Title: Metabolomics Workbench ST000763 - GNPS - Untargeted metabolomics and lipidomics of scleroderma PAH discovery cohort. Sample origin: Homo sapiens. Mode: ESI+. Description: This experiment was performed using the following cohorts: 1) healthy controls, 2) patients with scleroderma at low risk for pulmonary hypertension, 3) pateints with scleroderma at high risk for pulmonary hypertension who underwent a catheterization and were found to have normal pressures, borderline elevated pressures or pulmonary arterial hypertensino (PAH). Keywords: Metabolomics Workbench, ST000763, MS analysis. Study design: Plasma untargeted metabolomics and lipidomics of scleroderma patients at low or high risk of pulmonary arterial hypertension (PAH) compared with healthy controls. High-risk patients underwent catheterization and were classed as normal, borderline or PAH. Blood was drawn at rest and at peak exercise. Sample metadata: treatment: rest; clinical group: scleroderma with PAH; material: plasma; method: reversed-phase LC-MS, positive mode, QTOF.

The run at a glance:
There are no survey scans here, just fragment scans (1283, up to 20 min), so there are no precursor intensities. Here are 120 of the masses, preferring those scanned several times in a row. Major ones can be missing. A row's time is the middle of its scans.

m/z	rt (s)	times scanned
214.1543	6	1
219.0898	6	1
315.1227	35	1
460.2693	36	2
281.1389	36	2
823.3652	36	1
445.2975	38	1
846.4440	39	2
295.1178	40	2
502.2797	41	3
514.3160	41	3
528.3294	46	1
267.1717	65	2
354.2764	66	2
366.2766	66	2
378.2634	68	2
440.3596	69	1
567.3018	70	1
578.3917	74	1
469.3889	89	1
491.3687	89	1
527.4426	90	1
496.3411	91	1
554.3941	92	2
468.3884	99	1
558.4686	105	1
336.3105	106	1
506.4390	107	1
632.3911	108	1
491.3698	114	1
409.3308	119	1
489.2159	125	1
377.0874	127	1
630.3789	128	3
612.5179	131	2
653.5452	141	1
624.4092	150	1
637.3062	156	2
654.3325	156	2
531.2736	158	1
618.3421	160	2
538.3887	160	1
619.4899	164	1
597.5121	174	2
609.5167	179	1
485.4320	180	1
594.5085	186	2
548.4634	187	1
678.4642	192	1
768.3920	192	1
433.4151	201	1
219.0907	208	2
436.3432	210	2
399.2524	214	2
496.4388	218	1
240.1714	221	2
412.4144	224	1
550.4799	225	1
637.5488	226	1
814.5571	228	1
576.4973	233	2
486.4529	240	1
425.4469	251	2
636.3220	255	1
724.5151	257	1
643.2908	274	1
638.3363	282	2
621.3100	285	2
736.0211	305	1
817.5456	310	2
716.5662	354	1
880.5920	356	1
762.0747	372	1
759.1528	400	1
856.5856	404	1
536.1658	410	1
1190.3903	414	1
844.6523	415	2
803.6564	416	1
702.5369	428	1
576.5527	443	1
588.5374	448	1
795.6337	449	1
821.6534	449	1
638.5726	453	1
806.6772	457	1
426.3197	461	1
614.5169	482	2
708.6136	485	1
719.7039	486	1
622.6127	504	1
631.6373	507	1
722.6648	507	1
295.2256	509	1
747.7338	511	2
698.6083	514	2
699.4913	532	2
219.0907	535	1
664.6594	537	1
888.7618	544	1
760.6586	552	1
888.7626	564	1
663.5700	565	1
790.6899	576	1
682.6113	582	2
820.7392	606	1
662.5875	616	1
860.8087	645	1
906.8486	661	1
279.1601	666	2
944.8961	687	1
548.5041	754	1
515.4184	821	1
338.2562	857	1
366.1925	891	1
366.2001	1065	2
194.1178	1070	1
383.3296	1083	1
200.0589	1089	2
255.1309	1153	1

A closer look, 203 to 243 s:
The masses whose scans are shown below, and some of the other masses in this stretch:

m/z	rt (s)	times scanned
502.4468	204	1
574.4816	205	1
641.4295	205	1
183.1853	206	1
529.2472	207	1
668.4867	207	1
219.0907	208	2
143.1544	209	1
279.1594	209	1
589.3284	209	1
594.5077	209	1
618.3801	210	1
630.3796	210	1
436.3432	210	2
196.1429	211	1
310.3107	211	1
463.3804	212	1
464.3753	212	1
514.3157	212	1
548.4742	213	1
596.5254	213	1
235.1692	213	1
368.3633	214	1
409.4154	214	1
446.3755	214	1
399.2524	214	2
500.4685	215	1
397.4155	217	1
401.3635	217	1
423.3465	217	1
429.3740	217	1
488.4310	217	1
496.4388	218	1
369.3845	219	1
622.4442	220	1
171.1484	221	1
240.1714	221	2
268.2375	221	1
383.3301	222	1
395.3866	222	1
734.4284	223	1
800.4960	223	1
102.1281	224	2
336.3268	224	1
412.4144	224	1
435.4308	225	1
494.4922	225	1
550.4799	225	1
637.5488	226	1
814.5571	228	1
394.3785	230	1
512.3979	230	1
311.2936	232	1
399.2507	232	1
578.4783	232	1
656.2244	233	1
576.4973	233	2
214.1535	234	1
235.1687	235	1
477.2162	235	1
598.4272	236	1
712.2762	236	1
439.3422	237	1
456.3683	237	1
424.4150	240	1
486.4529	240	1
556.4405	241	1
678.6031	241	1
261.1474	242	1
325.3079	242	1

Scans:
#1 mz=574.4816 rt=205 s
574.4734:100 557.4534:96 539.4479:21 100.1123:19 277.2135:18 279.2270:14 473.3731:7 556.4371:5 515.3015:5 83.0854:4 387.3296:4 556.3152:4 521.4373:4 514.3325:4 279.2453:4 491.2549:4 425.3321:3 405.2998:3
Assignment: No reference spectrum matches. No formula scored well. Losses from the precursor: H2O + NH3 to 539.4479. Low-mass fragments fit 100.1123 C6H14N+.

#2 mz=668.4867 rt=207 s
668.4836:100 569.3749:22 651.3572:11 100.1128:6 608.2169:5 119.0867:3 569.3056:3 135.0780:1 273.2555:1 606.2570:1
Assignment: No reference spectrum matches. No formula scored well. Low-mass fragments fit 119.0867 C9H11+, 100.1128 C6H14N+.

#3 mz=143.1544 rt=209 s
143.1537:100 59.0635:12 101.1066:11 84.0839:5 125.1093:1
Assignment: Likely formula C8H18N2 ([M+H]+, ion C8H19N2+).

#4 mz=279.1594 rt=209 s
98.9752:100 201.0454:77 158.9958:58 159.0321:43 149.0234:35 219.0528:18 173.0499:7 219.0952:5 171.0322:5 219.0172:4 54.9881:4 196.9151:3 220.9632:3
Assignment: Likely calcium adduct ion: CaC10H27N2O4+. (p = 0.73)

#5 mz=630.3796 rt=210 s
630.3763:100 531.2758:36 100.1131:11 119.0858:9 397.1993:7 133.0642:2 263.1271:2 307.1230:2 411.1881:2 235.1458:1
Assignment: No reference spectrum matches. No formula scored well. Low-mass fragments fit 119.0858 C9H11+, 100.1131 C6H14N+.

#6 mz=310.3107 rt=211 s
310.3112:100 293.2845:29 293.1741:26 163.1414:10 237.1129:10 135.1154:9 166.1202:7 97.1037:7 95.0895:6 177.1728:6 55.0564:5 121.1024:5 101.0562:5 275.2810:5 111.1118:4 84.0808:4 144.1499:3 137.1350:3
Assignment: Tentative composition C20H40NO+.

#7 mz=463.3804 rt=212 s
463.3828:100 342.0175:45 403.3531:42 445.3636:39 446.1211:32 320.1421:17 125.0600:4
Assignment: Tentative composition C29H51O4+. A better scan would help confirm this.

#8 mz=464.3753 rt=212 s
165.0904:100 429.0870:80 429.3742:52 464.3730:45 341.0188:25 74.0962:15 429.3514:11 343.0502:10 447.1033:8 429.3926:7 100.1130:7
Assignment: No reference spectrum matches. No formula scored well. Low-mass fragments fit 100.1130 C6H14N+, 74.0962 C4H12N+.

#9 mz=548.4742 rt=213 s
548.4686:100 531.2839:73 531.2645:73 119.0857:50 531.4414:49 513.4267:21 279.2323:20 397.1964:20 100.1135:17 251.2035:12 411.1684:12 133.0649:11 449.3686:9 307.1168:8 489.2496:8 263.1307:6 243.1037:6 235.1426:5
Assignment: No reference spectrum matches. No formula scored well. Low-mass fragments fit 119.0857 C9H11+, 100.1135 C6H14N+.

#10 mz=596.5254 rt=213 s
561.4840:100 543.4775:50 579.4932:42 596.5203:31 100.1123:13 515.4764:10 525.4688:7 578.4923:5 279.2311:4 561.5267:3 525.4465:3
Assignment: Tentative composition C36H70NO5+. The call may need more than this one scan.

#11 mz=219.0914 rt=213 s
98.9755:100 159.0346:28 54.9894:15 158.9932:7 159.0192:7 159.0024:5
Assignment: Likely metal adduct ion. (p = 0.71)

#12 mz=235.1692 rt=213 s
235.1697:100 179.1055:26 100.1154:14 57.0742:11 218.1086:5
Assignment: Tentative composition C15H23O2+. A better scan would help confirm this.

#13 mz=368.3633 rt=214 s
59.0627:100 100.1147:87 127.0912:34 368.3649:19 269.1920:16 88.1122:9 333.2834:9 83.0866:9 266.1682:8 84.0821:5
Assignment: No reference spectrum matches. No formula scored well. Low-mass fragments fit 88.1122 C5H14N+, 83.0866 C6H11+.

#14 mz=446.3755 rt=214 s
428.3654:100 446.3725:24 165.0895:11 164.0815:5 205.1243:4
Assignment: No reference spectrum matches. Tentative formulas, best first: C27H48N3O2+ 0.24. Losses from the precursor: H2O to 428.3654.

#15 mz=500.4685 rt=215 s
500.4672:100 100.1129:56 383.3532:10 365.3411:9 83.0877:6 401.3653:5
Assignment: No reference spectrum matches. Tentative formulas, best first: C30H62NO4+ 0.69. Under C30H62NO4+: peaks explained: 401.3653 C24H49O4+, 383.3532 C24H47O3+, 100.1129 C6H14N+.

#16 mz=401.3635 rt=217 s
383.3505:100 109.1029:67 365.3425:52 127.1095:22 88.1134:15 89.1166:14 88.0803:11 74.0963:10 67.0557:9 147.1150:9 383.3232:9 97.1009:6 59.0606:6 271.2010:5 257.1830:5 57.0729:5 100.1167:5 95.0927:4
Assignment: Tentative composition C24H49O4+. This ion alone may not settle the call. (p = 0.52).
Peak assignments: 97.1009: C7H13+ | 365.3425: C24H45O2+ loss of 2 H2O | 383.3505: C24H47O3+ loss of H2O

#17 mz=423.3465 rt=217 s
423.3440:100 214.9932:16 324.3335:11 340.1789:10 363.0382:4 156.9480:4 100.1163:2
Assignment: Tentative composition C24H48NaO4+. This ion alone may not settle the call.

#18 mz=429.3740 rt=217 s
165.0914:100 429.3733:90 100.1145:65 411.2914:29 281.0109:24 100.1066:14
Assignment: Composition C29H49O2+; not identified further. A better scan would help confirm this.

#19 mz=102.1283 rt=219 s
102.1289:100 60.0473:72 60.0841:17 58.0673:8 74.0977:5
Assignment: Tentative composition C6H16N+.

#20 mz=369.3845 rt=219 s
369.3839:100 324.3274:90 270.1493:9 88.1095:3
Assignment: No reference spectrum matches. Tentative formulas, best first: C23H49N2O+ 0.37. Losses from the precursor: C2H7N to 324.3274.

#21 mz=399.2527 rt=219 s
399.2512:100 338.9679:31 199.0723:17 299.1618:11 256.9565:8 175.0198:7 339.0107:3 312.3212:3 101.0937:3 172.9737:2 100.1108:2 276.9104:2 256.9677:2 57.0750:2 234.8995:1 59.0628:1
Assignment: [M+H]+ of C18H39O7P; best candidate, uncertain: Tri(butoxyethyl)phosphate, CCCCOCCOP(=O)(OCCOCCCC)OCCOCCCC.

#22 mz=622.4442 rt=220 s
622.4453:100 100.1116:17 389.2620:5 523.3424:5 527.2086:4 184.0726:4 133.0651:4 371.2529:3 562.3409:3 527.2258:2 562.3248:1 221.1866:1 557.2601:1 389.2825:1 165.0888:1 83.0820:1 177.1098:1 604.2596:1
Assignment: Tentative composition C32H65NO8P+. (p = 0.88). Likely class: Glycerophospholipids. A better scan would help confirm this.
Peak assignments: 100.1116: C6H14N+ | 133.0651: C9H9O+ | 184.0726: C5H15NO4P+ | 389.2825: C21H42O4P+ | 523.3424: C26H52O8P+ loss of C6H13N | 622.4453: precursor

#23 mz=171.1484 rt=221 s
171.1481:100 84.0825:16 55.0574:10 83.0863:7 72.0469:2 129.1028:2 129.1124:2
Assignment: Composition C9H19N2O+; not identified further. A better scan would help confirm this.

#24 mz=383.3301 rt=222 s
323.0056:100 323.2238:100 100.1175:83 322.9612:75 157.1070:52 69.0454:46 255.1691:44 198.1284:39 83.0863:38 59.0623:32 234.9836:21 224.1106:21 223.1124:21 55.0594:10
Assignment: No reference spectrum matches. No formula scored well. Low-mass fragments fit 83.0863 C6H11+, 69.0454 C3H5N2+.

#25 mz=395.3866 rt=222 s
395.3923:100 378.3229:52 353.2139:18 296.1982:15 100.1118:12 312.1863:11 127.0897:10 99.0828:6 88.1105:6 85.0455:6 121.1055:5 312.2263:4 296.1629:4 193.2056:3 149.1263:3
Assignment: Composition C26H51O2+; not identified further. A better scan would help confirm this.

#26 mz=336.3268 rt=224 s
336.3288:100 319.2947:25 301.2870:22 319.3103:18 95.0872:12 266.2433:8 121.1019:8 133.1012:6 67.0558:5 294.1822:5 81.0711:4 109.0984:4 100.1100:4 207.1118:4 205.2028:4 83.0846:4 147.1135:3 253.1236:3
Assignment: Tentative composition C22H42NO+.

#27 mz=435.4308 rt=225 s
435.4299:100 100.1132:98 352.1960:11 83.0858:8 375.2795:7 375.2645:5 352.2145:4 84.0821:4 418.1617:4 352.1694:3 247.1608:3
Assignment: Tentative composition C28H55N2O+. A better scan would help confirm this. (p = 0.74).
Peak assignments: 83.0858: C6H11+ | 100.1132: C6H14N+ | 435.4299: precursor

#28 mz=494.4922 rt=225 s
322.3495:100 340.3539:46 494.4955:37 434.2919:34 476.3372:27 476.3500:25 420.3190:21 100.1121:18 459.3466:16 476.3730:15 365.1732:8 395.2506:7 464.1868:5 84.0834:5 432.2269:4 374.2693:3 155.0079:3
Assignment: Tentative composition C32H64NO2+. A better scan would help confirm this.

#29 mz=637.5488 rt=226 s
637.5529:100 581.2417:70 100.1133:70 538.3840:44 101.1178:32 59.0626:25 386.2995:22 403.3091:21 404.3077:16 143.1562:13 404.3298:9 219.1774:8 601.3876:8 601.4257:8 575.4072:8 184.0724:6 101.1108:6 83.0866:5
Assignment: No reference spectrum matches. No formula scored well. Low-mass fragments fit 100.1133 C6H14N+, 83.0866 C6H11+.

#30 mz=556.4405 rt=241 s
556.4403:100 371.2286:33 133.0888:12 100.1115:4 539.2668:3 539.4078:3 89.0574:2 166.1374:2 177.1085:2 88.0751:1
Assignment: Composition C28H62NO9+; not identified further. (p = 0.99). Likely class: Organooxygen compounds.
Peak assignments: 371.2286: C16H35O9+ | 556.4403: precursor

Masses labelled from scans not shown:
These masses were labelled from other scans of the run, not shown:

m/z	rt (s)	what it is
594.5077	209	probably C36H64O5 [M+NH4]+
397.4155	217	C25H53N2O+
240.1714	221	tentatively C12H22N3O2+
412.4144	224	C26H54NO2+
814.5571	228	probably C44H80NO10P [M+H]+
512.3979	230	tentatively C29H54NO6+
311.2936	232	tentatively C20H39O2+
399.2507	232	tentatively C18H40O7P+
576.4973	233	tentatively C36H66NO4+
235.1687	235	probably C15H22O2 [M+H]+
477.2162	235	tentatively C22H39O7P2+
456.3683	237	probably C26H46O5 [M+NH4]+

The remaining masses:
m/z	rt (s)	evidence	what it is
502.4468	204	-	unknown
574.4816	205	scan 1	unknown
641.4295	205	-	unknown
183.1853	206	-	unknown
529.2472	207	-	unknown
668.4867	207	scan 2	unknown
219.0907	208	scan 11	probably a metal adduct ion
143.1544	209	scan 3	probably C8H18N2 [M+H]+
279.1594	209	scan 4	probably a calcium adduct ion
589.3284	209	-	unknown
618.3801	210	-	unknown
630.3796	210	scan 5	unknown
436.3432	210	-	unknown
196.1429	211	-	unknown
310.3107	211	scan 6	tentatively C20H40NO+
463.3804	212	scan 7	tentatively C29H51O4+
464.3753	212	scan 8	unknown
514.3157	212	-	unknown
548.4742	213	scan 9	unknown
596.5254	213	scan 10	tentatively C36H70NO5+
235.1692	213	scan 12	tentatively C15H23O2+
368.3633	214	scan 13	unknown
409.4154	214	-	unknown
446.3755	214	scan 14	unknown
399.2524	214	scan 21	tentatively Tri(butoxyethyl)phosphate, C18H39O7P [M+H]+, usually a lab contaminant
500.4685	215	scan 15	unknown
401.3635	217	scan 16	tentatively C24H49O4+
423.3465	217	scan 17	tentatively C24H48NaO4+
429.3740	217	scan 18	probably C29H49O2+
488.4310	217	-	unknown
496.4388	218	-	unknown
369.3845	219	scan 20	unknown
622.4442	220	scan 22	tentatively C32H65NO8P+
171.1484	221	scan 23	probably C9H19N2O+
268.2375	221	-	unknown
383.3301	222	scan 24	unknown
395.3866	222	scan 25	probably C26H51O2+
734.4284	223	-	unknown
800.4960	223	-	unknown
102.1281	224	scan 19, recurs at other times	tentatively C6H16N+ (perhaps background, or a peak's tail)
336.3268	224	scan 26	tentatively C22H42NO+
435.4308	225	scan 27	tentatively C28H55N2O+
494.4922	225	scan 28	tentatively C32H64NO2+
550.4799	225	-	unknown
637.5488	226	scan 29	unknown
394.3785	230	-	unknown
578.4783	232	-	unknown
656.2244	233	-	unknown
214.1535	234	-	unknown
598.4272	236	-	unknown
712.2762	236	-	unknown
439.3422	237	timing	probably [M+H]+ of the molecule that gives 456.3683 (C26H46O5)
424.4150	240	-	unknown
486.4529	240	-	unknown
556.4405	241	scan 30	C28H62NO9+
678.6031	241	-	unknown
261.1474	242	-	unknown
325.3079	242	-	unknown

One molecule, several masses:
- At 237 s, 2 masses probably come from one molecule, C26H46O5: 456.3683 [M+NH4]+ and 439.3422 [M+H]+.